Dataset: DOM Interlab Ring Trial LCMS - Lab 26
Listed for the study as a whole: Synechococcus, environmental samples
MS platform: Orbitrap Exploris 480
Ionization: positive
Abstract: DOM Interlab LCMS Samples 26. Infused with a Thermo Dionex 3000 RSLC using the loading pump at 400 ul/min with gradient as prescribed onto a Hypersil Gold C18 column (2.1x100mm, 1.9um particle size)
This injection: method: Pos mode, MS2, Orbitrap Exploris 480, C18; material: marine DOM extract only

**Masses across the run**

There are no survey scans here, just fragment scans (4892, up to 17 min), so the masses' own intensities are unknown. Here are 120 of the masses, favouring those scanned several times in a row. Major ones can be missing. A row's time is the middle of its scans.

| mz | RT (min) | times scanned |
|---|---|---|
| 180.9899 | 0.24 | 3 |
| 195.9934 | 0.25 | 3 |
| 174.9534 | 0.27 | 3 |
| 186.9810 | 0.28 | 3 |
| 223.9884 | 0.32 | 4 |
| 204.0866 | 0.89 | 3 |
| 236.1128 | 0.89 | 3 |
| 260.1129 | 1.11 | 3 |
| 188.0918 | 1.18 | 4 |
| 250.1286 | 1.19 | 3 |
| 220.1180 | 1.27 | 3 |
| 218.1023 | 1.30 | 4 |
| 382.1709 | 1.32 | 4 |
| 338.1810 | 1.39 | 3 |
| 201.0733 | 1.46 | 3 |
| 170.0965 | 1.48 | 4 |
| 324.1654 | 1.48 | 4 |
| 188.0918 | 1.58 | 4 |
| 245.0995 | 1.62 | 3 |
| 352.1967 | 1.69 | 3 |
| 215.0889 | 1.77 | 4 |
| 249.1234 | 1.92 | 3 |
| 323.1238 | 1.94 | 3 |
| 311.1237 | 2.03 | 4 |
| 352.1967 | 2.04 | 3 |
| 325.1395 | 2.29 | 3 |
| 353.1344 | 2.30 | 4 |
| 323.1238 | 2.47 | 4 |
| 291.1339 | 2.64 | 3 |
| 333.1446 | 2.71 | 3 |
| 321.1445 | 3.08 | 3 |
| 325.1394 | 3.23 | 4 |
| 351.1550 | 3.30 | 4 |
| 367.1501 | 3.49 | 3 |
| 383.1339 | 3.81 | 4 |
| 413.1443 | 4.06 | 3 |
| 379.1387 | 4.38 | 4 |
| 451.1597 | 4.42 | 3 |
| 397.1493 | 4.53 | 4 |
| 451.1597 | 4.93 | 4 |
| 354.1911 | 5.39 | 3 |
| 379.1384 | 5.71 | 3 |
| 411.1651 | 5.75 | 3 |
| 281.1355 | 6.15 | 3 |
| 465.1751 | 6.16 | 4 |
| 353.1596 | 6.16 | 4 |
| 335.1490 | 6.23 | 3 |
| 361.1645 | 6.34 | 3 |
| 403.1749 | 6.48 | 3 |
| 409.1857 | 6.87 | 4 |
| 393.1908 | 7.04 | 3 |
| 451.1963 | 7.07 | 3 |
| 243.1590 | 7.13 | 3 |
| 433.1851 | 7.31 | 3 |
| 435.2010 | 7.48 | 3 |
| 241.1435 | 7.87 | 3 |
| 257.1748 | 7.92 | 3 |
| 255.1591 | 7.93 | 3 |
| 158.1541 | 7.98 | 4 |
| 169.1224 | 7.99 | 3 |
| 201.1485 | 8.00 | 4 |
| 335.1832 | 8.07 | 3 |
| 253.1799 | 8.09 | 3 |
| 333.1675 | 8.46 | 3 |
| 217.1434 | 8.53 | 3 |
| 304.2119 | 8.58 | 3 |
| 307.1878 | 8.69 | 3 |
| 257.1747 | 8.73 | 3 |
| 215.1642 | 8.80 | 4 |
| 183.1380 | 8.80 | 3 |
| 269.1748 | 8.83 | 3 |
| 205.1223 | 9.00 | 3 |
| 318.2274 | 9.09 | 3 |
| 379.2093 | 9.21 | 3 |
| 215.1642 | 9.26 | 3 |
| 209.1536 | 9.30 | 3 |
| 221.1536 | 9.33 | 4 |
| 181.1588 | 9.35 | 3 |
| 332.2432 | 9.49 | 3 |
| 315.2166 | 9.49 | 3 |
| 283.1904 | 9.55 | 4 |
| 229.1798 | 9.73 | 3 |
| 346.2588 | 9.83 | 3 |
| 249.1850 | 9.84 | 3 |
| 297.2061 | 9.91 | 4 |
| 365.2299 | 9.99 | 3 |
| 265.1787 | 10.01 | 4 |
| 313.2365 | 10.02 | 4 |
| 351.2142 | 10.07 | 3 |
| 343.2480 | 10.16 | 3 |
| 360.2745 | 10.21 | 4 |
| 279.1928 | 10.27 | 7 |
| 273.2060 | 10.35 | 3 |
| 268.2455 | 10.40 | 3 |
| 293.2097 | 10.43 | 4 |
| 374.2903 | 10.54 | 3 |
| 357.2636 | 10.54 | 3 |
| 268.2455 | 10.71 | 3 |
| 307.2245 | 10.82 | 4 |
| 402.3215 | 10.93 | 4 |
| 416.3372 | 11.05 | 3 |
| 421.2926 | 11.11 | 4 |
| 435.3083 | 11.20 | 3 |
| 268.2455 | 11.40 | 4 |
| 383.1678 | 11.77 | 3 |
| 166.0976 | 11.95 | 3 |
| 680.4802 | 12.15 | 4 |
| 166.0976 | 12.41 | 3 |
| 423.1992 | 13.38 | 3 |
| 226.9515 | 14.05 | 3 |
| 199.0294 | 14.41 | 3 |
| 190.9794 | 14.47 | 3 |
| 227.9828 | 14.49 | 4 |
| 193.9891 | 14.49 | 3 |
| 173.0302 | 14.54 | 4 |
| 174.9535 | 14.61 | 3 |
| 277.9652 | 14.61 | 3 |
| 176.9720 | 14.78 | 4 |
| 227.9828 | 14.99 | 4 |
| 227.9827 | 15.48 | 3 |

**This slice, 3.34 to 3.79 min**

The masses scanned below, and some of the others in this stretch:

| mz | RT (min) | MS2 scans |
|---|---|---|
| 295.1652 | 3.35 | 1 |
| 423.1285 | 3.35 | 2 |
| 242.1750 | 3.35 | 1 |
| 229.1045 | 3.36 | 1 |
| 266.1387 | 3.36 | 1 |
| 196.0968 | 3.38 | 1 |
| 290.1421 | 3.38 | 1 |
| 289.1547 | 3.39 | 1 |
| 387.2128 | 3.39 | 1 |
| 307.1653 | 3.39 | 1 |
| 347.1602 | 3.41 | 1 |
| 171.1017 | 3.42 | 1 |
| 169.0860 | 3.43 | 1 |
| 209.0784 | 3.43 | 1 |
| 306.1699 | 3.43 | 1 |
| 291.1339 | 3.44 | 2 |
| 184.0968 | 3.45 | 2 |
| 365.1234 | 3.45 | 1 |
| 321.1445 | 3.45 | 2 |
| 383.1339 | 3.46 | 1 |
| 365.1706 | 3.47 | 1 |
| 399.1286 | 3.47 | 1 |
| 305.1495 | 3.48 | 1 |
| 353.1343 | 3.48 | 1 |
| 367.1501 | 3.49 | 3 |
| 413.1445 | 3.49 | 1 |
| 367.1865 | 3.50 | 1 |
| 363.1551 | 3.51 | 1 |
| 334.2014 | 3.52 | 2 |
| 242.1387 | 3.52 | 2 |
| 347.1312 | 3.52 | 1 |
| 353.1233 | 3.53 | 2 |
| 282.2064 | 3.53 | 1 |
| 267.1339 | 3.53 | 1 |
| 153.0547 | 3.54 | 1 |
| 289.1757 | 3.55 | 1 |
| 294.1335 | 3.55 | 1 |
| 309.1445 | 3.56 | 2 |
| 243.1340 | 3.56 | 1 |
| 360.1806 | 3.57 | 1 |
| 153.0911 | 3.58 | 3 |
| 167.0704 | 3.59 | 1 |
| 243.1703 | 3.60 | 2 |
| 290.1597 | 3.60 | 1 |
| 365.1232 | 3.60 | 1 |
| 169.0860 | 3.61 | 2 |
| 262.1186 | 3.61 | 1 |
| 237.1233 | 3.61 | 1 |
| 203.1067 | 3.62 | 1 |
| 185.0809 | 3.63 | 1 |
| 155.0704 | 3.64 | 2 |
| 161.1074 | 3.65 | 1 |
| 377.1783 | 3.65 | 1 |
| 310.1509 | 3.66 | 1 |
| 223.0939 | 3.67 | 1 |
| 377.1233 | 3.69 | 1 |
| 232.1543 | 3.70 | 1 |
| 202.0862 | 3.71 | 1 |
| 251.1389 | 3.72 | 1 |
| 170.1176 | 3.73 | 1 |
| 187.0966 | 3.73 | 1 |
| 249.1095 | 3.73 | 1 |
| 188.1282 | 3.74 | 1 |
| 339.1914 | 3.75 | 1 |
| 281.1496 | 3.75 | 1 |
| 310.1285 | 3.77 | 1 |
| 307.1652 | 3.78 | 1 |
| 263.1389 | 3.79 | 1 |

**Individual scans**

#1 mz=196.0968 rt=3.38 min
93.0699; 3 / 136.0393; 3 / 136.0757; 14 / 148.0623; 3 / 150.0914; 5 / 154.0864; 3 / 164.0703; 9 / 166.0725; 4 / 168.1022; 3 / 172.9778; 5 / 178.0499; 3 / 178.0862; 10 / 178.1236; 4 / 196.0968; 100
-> Composition C10H14NO3+; not identified further. (p = 1.00).
Peaks:
  196.0968 C10H14NO3+ precursor
  178.0862 C10H12NO2+ (H2O lost)
  168.1022 C9H14NO2+ (CO lost)
  164.0703 C9H10NO2+ (CH4O lost)
  154.0864 C8H12NO2+ (C2H2O lost)
  150.0914 C9H12NO+ (CH2O2 lost)
  136.0757 C8H10NO+ (C2H4O2 lost)
  136.0393 C7H6NO2+ (C3H8O lost)
  93.0699 C7H9+ (C3H5NO3 lost)

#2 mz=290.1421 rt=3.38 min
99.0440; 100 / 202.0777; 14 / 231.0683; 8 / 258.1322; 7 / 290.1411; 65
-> Composition C13H24NO4S+; not identified further. (p = 0.95).
Peaks:
  290.1411 C13H24NO4S+ precursor
  231.0683 C10H15O4S+ (C3H9N lost)
  99.0440 C5H7O2+ (C8H17NO2S lost)

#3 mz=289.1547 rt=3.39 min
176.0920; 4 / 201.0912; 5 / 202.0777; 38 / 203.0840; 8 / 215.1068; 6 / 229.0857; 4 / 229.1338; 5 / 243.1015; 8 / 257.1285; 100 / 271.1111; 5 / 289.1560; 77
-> Tentative composition C16H21N2O3+. (p = 0.89).
Peaks:
  289.1560 C16H21N2O3+ precursor
  257.1285 C15H17N2O2+ (CH4O lost)
  243.1015 C15H15O3+ (CH6N2 lost)
  229.1338 C14H17N2O+ (C2H4O2 lost)
  229.0857 C14H13O3+ (C2H8N2 lost)
  215.1068 C14H15O2+ (C2H6N2O lost)
  201.0912 C13H13O2+ (C3H8N2O lost)

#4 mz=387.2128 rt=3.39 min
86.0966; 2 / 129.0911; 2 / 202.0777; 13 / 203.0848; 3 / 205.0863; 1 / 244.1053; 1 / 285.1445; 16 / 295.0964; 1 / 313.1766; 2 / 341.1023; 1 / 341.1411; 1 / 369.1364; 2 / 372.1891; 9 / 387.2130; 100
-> Low-mass fragments fit 129.0911 C7H13O2+, 86.0966 C5H12N+. No confident formula. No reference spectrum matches.

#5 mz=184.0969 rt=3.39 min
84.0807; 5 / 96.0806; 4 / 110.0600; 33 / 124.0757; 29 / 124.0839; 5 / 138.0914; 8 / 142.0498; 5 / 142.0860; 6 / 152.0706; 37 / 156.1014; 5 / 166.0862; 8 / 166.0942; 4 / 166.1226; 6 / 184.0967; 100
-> Ion C9H14NO3+, likely [M+H]+ of C9H13NO3; structure open. (p = 0.79).
Peaks:
  184.0967 C9H14NO3+ precursor
  166.0862 C9H12NO2+ (H2O lost)
  156.1014 C8H14NO2+ (CO lost)
  152.0706 C8H10NO2+ (CH4O lost)
  142.0860 C7H12NO2+ (C2H2O lost)
  142.0498 C6H8NO3+ (C3H6 lost)
  138.0914 C8H12NO+ (CH2O2 lost)
  124.0757 C7H10NO+ (C2H4O2 lost)
  110.0600 C6H8NO+ (C3H6O2 lost)
  96.0806 C6H10N+ (C3H4O3 lost)
  84.0807 C5H10N+ (C4H4O3 lost)

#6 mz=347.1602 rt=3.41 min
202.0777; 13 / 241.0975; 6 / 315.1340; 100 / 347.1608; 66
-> Composition C18H23N2O5+; not identified further. (p = 1.00).
Peaks:
  347.1608 C18H23N2O5+ precursor
  315.1340 C17H19N2O4+ (CH4O lost)
  241.0975 C14H13N2O2+ (C4H10O3 lost)

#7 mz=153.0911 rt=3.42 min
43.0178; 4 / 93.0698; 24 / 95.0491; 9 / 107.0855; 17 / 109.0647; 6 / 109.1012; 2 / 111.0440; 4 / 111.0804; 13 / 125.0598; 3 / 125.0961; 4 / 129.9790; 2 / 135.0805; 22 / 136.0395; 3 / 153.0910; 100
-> Composition C9H13O2+; not identified further. (p = 1.00).
Peaks:
  153.0910 C9H13O2+ precursor
  135.0805 C9H11O+ (H2O lost)
  125.0961 C8H13O+ (CO lost)
  125.0598 C7H9O2+ (C2H4 lost)
  111.0804 C7H11O+ (C2H2O lost)
  111.0440 C6H7O2+ (C3H6 lost)
  109.1012 C8H13+ (CO2 lost)
  109.0647 C7H9O+ (C2H4O lost)
  107.0855 C8H11+ (CH2O2 lost)
  95.0491 C6H7O+ (C3H6O lost)
  93.0698 C7H9+ (C2H4O2 lost)
  43.0178 C2H3O+ (C7H10O lost)

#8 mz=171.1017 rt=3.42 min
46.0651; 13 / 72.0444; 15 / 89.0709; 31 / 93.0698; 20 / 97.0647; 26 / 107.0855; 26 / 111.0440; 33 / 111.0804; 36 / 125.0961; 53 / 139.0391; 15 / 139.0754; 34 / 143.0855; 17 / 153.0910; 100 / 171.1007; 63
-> Composition C9H15O3+; not identified further. (p = 1.00).
Peaks:
  171.1007 C9H15O3+ precursor
  153.0910 C9H13O2+ (H2O lost)
  139.0754 C8H11O2+ (CH4O lost)
  125.0961 C8H13O+ (CH2O2 lost)
  111.0804 C7H11O+ (C2H4O2 lost)
  111.0440 C6H7O2+ (C3H8O lost)
  107.0855 C8H11+ (CH2O2 + H2O lost)
  97.0647 C6H9O+ (C3H6O2 lost)
  93.0698 C7H9+ (C2H6O3 lost)

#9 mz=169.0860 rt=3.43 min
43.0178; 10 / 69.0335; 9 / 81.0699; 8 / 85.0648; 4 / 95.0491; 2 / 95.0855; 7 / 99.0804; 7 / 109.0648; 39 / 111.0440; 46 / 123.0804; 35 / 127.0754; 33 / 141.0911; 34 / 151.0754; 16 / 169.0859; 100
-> Ion C9H13O3+, likely [M+H]+ of C9H12O3; structure open. (p = 0.91).
Chance of each structure for C9H12O3 [M+H]+:
  3-methyl-2-(3-oxobutyl)-2H-furan-5-one, CC(=O)CCC1OC(=O)C=C1C: 22%
  3,5-dimethyl-5-(2-oxopropyl)furan-2-one, CC(=O)CC1(C)C=C(C)C(=O)O1: 10%
  CC(=O)CCC1=C(C)COC1=O (in silico): 5%
  other: 63%
Peaks:
  169.0859 C9H13O3+ precursor
  151.0754 C9H11O2+ (H2O lost)
  141.0911 C8H13O2+ (CO lost)
  127.0754 C7H11O2+ (C2H2O lost)
  123.0804 C8H11O+ (CH2O2 lost)
  111.0440 C6H7O2+ (C3H6O lost)
  109.0648 C7H9O+ (C2H4O2 lost)
  99.0804 C6H11O+ (C3H2O2 lost)
  95.0855 C7H11+ (C2H2O3 lost)
  95.0491 C6H7O+ (C3H6O2 lost)
  85.0648 C5H9O+ (C4H4O2 lost)
  81.0699 C6H9+ (C3H4O3 lost)
  69.0335 C4H5O+ (C5H8O2 lost)
  43.0178 C2H3O+ (C7H10O2 lost)

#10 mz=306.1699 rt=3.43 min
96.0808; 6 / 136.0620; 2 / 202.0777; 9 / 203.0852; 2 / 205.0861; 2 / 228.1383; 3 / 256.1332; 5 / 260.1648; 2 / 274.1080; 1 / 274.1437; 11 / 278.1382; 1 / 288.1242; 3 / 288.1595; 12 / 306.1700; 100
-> Ion C17H24NO4+, likely [M+H]+ of C17H23NO4; structure open. (p = 0.88).
Chance of each structure for C17H23NO4 [M+H]+:
  COC1CC=C2CCN3CCCC4(O)COC(=O)C=C4C23C1: 21%
  COC1CC=C2CCN3CCCC4(CO)OC(=O)C=C4C23C1: 6%
  CCC1=CC2CC3(OC(=O)C=C13)C1CCC(C(OC)OC)N21: 4%
  COC(=O)CCC1CC2=CC(=O)OC23CC1N1CCCCC13 (in silico): 3%
  other: 66%
Peaks:
  306.1700 C17H24NO4+ precursor
  288.1595 C17H22NO3+ (H2O lost)
  278.1382 C15H20NO4+ (C2H4 lost)
  274.1437 C16H20NO3+ (CH4O lost)
  260.1648 C16H22NO2+ (CH2O2 lost)
  256.1332 C16H18NO2+
  228.1383 C15H18NO+ (C2H6O3 lost)
  205.0861 C12H13O3+ (C5H11NO lost)
  96.0808 C6H10N+

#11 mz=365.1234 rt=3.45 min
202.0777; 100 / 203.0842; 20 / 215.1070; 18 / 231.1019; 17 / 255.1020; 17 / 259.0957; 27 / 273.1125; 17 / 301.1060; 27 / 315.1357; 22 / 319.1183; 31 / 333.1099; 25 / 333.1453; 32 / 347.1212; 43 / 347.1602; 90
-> Composition C18H21O8+; not identified further. (p = 0.99).
Peaks:
  319.1183 C17H19O6+ (CH2O2 lost)
  273.1125 C16H17O4+ (C2H4O4 lost)
  259.0957 C15H15O4+ (C3H6O4 lost)
  255.1020 C16H15O3+ (C2H6O5 lost)
  231.1019 C14H15O3+ (C4H6O5 lost)
  215.1070 C14H15O2+ (C4H6O6 lost)

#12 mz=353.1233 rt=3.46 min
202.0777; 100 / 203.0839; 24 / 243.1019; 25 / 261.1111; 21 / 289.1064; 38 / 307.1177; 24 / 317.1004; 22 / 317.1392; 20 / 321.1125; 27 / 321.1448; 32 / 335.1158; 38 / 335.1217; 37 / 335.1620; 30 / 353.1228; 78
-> Ion C17H21O8+, likely [M+H]+ of C17H20O8; structure open. (p = 0.93).
Chance of each structure for C17H20O8 [M+H]+:
  Perenniporide d, CCc1c(OC)cc2c(c1O)C(=O)CC1(OC)OC(=O)C(O)CC21O: 20%
  other: 80%
Peaks:
  353.1228 C17H21O8+ precursor
  307.1177 C16H19O6+ (CH2O2 lost)
  289.1064 C16H17O5+ (CH2O2 + H2O lost)
  243.1019 C15H15O3+ (C2H6O5 lost)

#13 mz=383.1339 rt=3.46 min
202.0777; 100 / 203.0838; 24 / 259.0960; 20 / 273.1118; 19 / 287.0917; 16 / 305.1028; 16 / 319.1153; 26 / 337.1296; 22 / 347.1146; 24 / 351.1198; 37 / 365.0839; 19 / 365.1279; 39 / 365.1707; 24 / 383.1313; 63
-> Ion C18H23O9+, likely [M+H]+ of C18H22O9; structure open. (p = 0.92).
Peaks:
  383.1313 C18H23O9+ precursor
  305.1028 C16H17O6+ (C2H6O3 lost)
  287.0917 C16H15O5+
  273.1118 C16H17O4+ (C2H6O5 lost)
  259.0960 C15H15O4+ (C3H8O5 lost)

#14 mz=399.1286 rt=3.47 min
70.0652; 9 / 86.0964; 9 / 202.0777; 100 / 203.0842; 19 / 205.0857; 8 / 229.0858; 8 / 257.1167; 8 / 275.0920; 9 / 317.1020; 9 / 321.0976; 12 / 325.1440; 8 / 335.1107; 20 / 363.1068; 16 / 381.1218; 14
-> Ion C18H23O10+, likely [M+H]+ of C18H22O10; structure open. (p = 0.71).
Peaks:
  363.1068 C18H19O8+ (2 H2O lost)
  321.0976 C16H17O7+ (C2H6O3 lost)
  317.1020 C17H17O6+
  275.0920 C15H15O5+ (C3H8O5 lost)
  257.1167 C16H17O3+ (C2H6O7 lost)
  229.0858 C14H13O3+ (C4H10O7 lost)
  205.0857 C12H13O3+ (C6H10O7 lost)

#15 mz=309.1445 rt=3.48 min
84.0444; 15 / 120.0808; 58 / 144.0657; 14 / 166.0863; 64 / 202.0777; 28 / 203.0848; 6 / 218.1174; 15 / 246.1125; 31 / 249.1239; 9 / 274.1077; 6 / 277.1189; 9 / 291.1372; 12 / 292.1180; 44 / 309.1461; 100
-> Ion C15H21N2O5+, likely [M+H]+ of C15H20N2O5; structure open. (p = 0.94). Likely class: Carboxylic acids and derivatives.
Peaks:
  309.1461 C15H21N2O5+ precursor
  292.1180 C15H18NO5+ (NH3 lost)
  277.1189 C14H17N2O4+ (CH4O lost)
  274.1077 C15H16NO4+ (H2O + NH3 lost)
  249.1239 C13H17N2O3+ (C2H4O2 lost)
  246.1125 C14H16NO3+ (CH5NO2 lost)
  218.1174 C13H16NO2+ (C2H5NO3 lost)
  166.0863 C9H12NO2+ (C6H9NO3 lost)
  144.0657 C6H10NO3+ (C9H11NO2 lost)
  120.0808 C8H10N+ (C7H11NO5 lost)
  84.0444 C4H6NO+

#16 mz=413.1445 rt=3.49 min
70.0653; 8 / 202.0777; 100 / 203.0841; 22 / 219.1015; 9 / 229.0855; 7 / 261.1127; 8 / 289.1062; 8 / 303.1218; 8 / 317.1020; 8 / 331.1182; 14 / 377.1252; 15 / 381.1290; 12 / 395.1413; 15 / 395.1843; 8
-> Ion C19H25O10+, likely [M+H]+ of C19H24O10; structure open. (p = 0.73).
Peaks:
  331.1182 C18H19O6+
  317.1020 C17H17O6+
  303.1218 C17H19O5+ (C2H6O5 lost)
  289.1062 C16H17O5+ (C3H8O5 lost)
  261.1127 C15H17O4+ (C4H8O6 lost)
  229.0855 C14H13O3+ (C5H12O7 lost)
  219.1015 C13H15O3+ (C6H10O7 lost)

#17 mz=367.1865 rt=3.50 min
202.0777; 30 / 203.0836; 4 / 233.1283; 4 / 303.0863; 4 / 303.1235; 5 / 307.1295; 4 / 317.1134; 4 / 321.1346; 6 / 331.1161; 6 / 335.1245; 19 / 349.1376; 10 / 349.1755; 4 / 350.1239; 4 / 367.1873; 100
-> Likely calcium adduct ion: CaC12H31N4O6+. (p = 0.62)

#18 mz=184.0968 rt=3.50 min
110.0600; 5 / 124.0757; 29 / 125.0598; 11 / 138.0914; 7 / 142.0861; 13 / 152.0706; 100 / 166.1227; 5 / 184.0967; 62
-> Ion C9H14NO3+, likely [M+H]+ of C9H13NO3; structure open. (p = 0.78).
Peaks:
  184.0967 C9H14NO3+ precursor
  152.0706 C8H10NO2+ (CH4O lost)
  142.0861 C7H12NO2+ (C2H2O lost)
  138.0914 C8H12NO+ (CH2O2 lost)
  125.0598 C7H9O2+ (C2H5NO lost)
  124.0757 C7H10NO+ (C2H4O2 lost)
  110.0600 C6H8NO+ (C3H6O2 lost)

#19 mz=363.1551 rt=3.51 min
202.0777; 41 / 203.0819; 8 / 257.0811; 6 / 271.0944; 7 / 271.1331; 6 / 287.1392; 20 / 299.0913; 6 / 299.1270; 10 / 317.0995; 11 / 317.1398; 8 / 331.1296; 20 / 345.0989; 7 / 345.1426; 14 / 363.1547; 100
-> Tentative composition C18H23N2O6+. This spectrum alone may not be enough to confirm it. (p = 0.58).
Peaks:
  363.1547 C18H23N2O6+ precursor
  331.1296 C17H19N2O5+ (CH4O lost)
  299.0913 C17H15O5+
  287.1392 C16H19N2O3+ (C2H4O3 lost)
  271.1331 C17H19O3+ (CH4N2O3 lost)
  257.0811 C15H13O4+ (C3H10N2O2 lost)

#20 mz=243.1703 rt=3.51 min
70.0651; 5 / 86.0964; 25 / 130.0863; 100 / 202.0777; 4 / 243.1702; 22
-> Ion C12H23N2O3+, likely [M+H]+ of C12H22N2O3; structure open. (p = 0.97). Likely class: Carboxylic acids and derivatives.
Peaks:
  243.1702 C12H23N2O3+ precursor
  130.0863 C6H12NO2+ (C6H11NO lost)
  86.0964 C5H12N+ (C7H11NO3 lost)
  70.0651 C4H8N+ (C8H15NO3 lost)

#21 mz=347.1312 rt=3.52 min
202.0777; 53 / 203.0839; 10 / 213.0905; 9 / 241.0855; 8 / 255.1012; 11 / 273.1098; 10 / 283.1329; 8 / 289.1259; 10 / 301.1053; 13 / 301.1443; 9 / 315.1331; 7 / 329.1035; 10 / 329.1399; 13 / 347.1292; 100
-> No confident formula. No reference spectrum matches.

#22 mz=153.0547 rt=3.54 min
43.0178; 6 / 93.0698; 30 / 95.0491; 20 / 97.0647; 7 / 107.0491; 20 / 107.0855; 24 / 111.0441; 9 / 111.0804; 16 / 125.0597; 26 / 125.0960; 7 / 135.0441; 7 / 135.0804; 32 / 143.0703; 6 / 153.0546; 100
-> Composition C8H9O3+; not identified further. (p = 1.00).
Peaks:
  153.0546 C8H9O3+ precursor
  135.0441 C8H7O2+ (H2O lost)
  125.0597 C7H9O2+ (CO lost)
  111.0441 C6H7O2+ (C2H2O lost)
  107.0491 C7H7O+ (CH2O2 lost)
  97.0647 C6H9O+ (C2O2 lost)
  95.0491 C6H7O+ (C2H2O2 lost)
  43.0178 C2H3O+ (C6H6O2 lost)

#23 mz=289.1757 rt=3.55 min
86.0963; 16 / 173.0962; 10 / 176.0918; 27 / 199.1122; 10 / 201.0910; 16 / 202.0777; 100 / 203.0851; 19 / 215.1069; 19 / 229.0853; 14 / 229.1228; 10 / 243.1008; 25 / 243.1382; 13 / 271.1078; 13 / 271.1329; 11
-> Composition C13H25N2O5+; not identified further. A better scan would help confirm this.

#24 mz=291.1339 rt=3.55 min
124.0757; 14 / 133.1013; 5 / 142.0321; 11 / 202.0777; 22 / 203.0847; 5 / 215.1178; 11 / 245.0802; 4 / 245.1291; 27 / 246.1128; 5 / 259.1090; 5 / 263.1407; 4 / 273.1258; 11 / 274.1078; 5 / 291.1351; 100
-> Composition C15H19N2O4+; not identified further. (p = 0.99).
Peaks:
  291.1351 C15H19N2O4+ precursor
  274.1078 C15H16NO4+ (NH3 lost)
  246.1128 C14H16NO3+ (CH3NO lost)
  245.1291 C14H17N2O2+ (CH2O2 lost)
  245.0802 C14H13O4+ (CH6N2 lost)
  215.1178 C13H15N2O+ (C2H4O3 lost)
  133.1013 C10H13+ (C5H6N2O4 lost)
  124.0757 C7H10NO+ (C8H9NO3 lost)

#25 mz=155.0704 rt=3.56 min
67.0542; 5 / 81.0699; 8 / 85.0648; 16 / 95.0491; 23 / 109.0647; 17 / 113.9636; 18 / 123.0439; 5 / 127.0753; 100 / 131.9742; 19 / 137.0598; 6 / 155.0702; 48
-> Composition C8H11O3+; not identified further. (p = 0.99).
Peaks:
  155.0702 C8H11O3+ precursor
  137.0598 C8H9O2+ (H2O lost)
  127.0753 C7H11O2+ (CO lost)
  123.0439 C7H7O2+ (CH4O lost)
  109.0647 C7H9O+ (CH2O2 lost)
  95.0491 C6H7O+ (C2H4O2 lost)
  85.0648 C5H9O+ (C3H2O2 lost)
  81.0699 C6H9+ (C2H2O3 lost)
  67.0542 C5H7+ (C3H4O3 lost)

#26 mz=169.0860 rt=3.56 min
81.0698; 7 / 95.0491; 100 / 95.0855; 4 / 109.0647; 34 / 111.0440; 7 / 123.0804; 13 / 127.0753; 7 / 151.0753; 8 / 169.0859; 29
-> Composition C9H13O3+; not identified further. (p = 0.99).
Peaks:
  169.0859 C9H13O3+ precursor
  151.0753 C9H11O2+ (H2O lost)
  127.0753 C7H11O2+ (C2H2O lost)
  123.0804 C8H11O+ (CH2O2 lost)
  111.0440 C6H7O2+ (C3H6O lost)
  109.0647 C7H9O+ (C2H4O2 lost)
  95.0855 C7H11+ (C2H2O3 lost)
  95.0491 C6H7O+ (C3H6O2 lost)
  81.0698 C6H9+ (C3H4O3 lost)

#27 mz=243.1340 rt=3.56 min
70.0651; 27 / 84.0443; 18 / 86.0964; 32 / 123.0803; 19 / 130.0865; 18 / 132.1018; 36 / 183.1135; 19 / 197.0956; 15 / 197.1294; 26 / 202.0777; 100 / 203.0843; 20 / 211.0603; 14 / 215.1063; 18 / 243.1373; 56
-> Ion C11H19N2O4+, likely [M+H]+ of C11H18N2O4; structure open. (p = 0.76).
Peaks:
  197.1294 C10H17N2O2+ (CH2O2 lost)
  183.1135 C9H15N2O2+ (C2H4O2 lost)
  132.1018 C6H14NO2+ (C5H5NO2 lost)
  130.0865 C6H12NO2+ (C5H7NO2 lost)
  123.0803 C8H11O+ (C3H8N2O3 lost)
  86.0964 C5H12N+ (C6H7NO4 lost)
  84.0443 C4H6NO+ (C7H13NO3 lost)
  70.0651 C4H8N+ (C7H11NO4 lost)

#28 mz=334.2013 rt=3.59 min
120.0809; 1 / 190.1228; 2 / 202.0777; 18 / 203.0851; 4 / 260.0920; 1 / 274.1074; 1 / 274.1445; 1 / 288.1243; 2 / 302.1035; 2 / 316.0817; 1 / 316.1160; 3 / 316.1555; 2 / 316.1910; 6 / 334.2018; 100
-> Tentative composition C19H28NO4+. (p = 0.60).
Chance of each structure for C19H27NO4 [M+H]+:
  Drotebanol, COc1ccc2c(c1OC)C13CCN(C)C(C2)C1(O)CCC(O)C3: 50%
  other: 50%
Peaks:
  334.2018 C19H28NO4+ precursor
  316.1910 C19H26NO3+ (H2O lost)
  274.1445 C16H20NO3+ (C3H8O lost)
  190.1228 C12H16NO+ (C7H12O3 lost)
  120.0809 C8H10N+

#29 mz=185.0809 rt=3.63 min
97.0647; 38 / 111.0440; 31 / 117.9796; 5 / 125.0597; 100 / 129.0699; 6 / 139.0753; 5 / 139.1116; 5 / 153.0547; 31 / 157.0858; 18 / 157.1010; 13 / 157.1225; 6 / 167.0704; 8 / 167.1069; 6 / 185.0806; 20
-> Composition C9H13O4+; not identified further. (p = 1.00).
Peaks:
  185.0806 C9H13O4+ precursor
  167.0704 C9H11O3+ (H2O lost)
  157.0858 C8H13O3+ (CO lost)
  153.0547 C8H9O3+ (CH4O lost)
  139.0753 C8H11O2+ (CH2O2 lost)
  125.0597 C7H9O2+ (C2H4O2 lost)
  111.0440 C6H7O2+ (C3H6O2 lost)
  97.0647 C6H9O+ (C3H4O3 lost)

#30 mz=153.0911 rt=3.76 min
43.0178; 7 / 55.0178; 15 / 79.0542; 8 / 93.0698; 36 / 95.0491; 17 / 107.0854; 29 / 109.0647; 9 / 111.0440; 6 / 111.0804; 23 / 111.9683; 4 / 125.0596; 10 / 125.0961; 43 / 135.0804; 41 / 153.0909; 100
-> Composition C9H13O2+; not identified further. May be an in-source fragment. (p = 1.00).
Peaks:
  153.0909 C9H13O2+ precursor
  135.0804 C9H11O+ (H2O lost)
  125.0961 C8H13O+ (CO lost)
  125.0596 C7H9O2+ (C2H4 lost)
  111.0804 C7H11O+ (C2H2O lost)
  111.0440 C6H7O2+ (C3H6 lost)
  109.0647 C7H9O+ (C2H4O lost)
  107.0854 C8H11+ (CH2O2 lost)
  95.0491 C6H7O+ (C3H6O lost)
  93.0698 C7H9+ (C2H4O2 lost)
  79.0542 C6H7+ (C3H6O2 lost)
  55.0178 C3H3O+ (C6H10O lost)
  43.0178 C2H3O+ (C7H10O lost)

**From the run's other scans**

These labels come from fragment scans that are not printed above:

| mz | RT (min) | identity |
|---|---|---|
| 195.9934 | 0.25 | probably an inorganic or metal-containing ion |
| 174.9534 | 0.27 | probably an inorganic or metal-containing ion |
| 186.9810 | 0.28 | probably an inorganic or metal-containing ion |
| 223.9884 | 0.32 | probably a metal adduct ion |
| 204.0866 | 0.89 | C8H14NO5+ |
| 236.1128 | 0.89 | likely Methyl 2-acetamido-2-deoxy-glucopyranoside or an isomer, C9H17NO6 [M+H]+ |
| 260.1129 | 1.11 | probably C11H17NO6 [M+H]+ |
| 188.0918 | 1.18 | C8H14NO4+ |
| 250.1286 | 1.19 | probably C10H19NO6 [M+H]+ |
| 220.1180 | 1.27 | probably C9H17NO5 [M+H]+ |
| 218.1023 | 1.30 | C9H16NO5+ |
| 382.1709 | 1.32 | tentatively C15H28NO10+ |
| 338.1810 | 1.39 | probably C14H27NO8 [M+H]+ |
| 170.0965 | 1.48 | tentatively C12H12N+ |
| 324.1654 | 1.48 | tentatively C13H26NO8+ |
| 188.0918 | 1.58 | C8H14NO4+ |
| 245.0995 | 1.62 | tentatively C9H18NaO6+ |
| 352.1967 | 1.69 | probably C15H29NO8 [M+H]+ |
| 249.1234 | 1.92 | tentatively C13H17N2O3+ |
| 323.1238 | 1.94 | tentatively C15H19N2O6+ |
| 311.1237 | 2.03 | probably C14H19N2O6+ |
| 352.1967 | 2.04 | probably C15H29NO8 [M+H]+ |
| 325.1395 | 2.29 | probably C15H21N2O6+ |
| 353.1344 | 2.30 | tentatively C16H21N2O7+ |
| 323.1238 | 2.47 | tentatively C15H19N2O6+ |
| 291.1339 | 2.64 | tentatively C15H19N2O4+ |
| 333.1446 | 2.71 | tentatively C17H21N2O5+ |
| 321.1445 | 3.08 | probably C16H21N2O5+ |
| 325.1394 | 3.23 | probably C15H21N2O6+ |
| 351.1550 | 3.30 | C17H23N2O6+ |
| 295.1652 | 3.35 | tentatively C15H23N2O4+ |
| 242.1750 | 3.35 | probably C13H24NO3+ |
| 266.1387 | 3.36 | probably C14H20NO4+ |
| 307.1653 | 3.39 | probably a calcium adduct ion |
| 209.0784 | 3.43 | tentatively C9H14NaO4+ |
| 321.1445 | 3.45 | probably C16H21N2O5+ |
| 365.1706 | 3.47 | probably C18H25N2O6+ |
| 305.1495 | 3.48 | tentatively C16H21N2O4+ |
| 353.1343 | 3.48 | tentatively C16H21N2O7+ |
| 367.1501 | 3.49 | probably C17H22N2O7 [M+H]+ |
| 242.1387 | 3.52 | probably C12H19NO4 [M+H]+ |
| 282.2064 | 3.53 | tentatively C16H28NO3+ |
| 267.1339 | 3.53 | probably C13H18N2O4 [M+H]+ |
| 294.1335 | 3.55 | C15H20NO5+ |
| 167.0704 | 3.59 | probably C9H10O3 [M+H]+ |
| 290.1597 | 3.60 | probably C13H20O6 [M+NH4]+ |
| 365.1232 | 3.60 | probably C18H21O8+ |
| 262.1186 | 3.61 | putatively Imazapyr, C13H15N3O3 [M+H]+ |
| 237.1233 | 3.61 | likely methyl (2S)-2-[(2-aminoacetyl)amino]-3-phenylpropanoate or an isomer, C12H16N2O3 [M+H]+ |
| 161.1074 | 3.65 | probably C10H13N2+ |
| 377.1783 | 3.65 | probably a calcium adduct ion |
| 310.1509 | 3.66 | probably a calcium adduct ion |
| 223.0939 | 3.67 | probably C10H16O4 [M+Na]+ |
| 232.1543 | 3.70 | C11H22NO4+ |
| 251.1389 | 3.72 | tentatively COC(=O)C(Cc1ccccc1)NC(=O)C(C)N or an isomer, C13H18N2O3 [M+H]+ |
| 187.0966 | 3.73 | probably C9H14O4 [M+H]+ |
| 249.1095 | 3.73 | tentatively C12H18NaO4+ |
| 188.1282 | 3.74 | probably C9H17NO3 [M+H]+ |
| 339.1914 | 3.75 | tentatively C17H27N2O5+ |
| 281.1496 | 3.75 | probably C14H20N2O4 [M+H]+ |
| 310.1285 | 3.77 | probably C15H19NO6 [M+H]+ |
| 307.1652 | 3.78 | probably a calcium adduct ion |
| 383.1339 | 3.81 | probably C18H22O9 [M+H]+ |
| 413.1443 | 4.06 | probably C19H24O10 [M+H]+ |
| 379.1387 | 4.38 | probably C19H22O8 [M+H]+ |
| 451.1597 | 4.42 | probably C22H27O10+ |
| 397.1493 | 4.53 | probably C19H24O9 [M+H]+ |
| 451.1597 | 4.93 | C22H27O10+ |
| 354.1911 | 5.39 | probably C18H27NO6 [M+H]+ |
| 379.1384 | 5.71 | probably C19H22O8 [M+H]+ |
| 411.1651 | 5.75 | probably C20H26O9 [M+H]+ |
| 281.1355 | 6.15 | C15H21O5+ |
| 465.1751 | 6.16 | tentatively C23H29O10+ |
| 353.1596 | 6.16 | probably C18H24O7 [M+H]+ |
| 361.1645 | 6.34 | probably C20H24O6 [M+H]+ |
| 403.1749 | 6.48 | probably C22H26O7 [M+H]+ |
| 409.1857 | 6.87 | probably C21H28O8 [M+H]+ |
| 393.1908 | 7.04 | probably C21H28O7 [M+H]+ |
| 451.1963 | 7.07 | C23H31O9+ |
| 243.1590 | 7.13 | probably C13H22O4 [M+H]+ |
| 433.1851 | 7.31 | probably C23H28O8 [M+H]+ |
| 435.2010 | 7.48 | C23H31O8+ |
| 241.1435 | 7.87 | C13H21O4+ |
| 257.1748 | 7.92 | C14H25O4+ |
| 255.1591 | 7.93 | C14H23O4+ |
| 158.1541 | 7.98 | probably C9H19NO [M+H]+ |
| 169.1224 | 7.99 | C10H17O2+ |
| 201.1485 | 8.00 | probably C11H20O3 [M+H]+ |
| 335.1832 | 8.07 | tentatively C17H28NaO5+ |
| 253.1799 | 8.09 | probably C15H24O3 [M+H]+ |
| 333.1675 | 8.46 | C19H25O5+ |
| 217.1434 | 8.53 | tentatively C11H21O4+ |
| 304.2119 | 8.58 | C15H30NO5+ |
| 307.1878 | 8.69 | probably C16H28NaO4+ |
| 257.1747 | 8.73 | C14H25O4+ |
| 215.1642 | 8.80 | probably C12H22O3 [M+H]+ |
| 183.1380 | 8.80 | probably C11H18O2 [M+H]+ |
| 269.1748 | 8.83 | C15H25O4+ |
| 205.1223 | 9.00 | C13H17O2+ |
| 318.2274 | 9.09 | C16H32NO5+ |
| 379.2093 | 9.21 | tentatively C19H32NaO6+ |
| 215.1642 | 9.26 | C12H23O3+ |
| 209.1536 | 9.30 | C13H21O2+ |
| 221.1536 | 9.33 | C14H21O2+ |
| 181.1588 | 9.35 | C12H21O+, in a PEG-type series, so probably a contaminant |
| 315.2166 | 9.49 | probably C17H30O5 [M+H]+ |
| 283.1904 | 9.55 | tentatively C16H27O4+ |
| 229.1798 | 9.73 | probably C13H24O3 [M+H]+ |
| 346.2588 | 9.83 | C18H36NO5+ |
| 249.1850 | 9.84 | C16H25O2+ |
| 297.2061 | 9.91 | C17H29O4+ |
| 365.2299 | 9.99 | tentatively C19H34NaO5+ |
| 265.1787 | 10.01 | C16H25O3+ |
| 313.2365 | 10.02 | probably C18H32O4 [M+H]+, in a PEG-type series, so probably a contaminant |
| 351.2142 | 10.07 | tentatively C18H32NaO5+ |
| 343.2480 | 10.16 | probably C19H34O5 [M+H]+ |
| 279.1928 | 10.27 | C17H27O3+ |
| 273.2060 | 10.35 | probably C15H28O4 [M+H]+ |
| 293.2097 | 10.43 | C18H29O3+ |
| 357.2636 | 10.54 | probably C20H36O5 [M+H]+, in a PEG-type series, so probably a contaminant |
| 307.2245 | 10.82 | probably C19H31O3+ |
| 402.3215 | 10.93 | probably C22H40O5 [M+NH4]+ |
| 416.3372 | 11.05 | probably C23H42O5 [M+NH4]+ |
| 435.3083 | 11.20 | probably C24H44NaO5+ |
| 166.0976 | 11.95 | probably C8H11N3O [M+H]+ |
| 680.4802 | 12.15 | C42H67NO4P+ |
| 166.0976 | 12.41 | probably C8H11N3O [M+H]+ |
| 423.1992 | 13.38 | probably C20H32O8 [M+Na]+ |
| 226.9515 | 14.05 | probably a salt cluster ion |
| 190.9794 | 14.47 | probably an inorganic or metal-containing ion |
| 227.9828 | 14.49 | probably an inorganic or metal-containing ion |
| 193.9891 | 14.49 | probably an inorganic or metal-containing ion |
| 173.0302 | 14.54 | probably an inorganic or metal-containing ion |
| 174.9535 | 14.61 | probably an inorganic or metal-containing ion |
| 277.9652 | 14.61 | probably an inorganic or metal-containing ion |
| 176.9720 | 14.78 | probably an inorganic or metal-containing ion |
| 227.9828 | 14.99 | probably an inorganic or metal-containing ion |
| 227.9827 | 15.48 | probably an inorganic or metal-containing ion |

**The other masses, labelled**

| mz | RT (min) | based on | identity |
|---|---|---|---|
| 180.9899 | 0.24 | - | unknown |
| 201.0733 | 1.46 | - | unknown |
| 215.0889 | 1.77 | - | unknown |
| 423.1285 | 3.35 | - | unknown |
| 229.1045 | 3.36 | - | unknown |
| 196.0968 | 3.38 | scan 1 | C10H14NO3+ |
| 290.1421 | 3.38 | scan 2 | C13H24NO4S+ |
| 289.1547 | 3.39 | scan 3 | tentatively C16H21N2O3+ |
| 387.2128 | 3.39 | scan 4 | unknown |
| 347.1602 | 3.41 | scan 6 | C18H23N2O5+ |
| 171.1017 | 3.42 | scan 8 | C9H15O3+ |
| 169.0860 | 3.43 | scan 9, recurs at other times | probably C9H12O3 [M+H]+ (perhaps background, or a peak's tail) |
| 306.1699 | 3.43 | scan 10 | probably C17H23NO4 [M+H]+ |
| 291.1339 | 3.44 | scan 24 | C15H19N2O4+ |
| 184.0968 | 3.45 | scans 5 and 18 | probably C9H13NO3 [M+H]+ |
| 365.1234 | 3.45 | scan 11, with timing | probably [M+H-H2O]+ of the molecule that gives 383.1339 (C18H22O9) |
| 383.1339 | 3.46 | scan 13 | probably C18H22O9 [M+H]+ |
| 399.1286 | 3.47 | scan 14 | probably C18H22O10 [M+H]+ |
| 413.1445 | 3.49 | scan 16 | probably C19H24O10 [M+H]+ |
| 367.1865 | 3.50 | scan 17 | probably a calcium adduct ion |
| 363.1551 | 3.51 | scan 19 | tentatively C18H23N2O6+ |
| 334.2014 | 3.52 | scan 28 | tentatively C19H28NO4+ |
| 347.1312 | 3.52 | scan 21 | unknown |
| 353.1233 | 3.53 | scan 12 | probably C17H20O8 [M+H]+ |
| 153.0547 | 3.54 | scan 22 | C8H9O3+ |
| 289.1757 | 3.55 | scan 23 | probably C13H25N2O5+ |
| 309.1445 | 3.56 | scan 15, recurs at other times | probably C15H20N2O5 [M+H]+ (perhaps background, or a peak's tail) |
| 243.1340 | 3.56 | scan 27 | probably C11H18N2O4 [M+H]+ |
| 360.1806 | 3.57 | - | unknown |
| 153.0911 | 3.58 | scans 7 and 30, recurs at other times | C9H13O2+ (perhaps background, or a peak's tail) |
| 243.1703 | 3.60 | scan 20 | probably C12H22N2O3 [M+H]+ |
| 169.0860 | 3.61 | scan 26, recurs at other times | C9H13O3+ (perhaps background, or a peak's tail) |
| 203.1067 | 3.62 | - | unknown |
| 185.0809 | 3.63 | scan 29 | C9H13O4+ |
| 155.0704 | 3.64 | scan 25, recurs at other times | C8H11O3+ (perhaps background, or a peak's tail) |
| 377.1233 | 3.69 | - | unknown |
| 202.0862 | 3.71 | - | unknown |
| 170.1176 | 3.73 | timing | probably [M+H-H2O]+ of the molecule that gives 188.1282 (C9H17NO3) |
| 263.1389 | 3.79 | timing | probably [M+H-H2O]+ of the molecule that gives 281.1496 (C14H20N2O4) |
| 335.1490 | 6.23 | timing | probably [M+H-H2O]+ of the molecule that gives 353.1596 (C18H24O7) |
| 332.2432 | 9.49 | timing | probably [M+NH4]+ of the molecule that gives 315.2166 (C17H30O5) |
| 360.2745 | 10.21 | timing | probably [M+NH4]+ of the molecule that gives 343.2480 (C19H34O5) |
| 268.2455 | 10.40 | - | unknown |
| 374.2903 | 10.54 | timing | probably [M+NH4]+ of the molecule that gives 357.2636 (C20H36O5), in a PEG-type series, so probably a contaminant |
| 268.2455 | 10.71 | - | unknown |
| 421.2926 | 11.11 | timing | probably [M+Na]+ of the molecule that gives 416.3372 (C23H42O5) |
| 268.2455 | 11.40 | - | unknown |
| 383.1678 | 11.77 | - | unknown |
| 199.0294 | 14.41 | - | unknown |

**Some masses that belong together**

- At 3.46 min, 2 masses probably come from one molecule, C18H22O9: 383.1339 [M+H]+ and 365.1234 [M+H-H2O]+.
- At 3.74 min, 2 masses probably come from one molecule, C9H17NO3: 188.1282 [M+H]+ and 170.1176 [M+H-H2O]+.
- At 3.75 min, 2 masses probably come from one molecule, C14H20N2O4: 281.1496 [M+H]+ and 263.1389 [M+H-H2O]+.
- At 6.16 min, 2 masses probably come from one molecule, C18H24O7: 353.1596 [M+H]+ and 335.1490 [M+H-H2O]+.
- At 9.49 min, 2 masses probably come from one molecule, C17H30O5: 315.2166 [M+H]+ and 332.2432 [M+NH4]+.
- At 10.16 min, 2 masses probably come from one molecule, C19H34O5: 343.2480 [M+H]+ and 360.2745 [M+NH4]+.
- At 10.54 min, 2 masses probably come from one molecule, C20H36O5, in a PEG-type series, so probably a contaminant: 357.2636 [M+H]+ and 374.2903 [M+NH4]+.
- At 11.05 min, 2 masses probably come from one molecule, C23H42O5: 416.3372 [M+NH4]+ and 421.2926 [M+Na]+.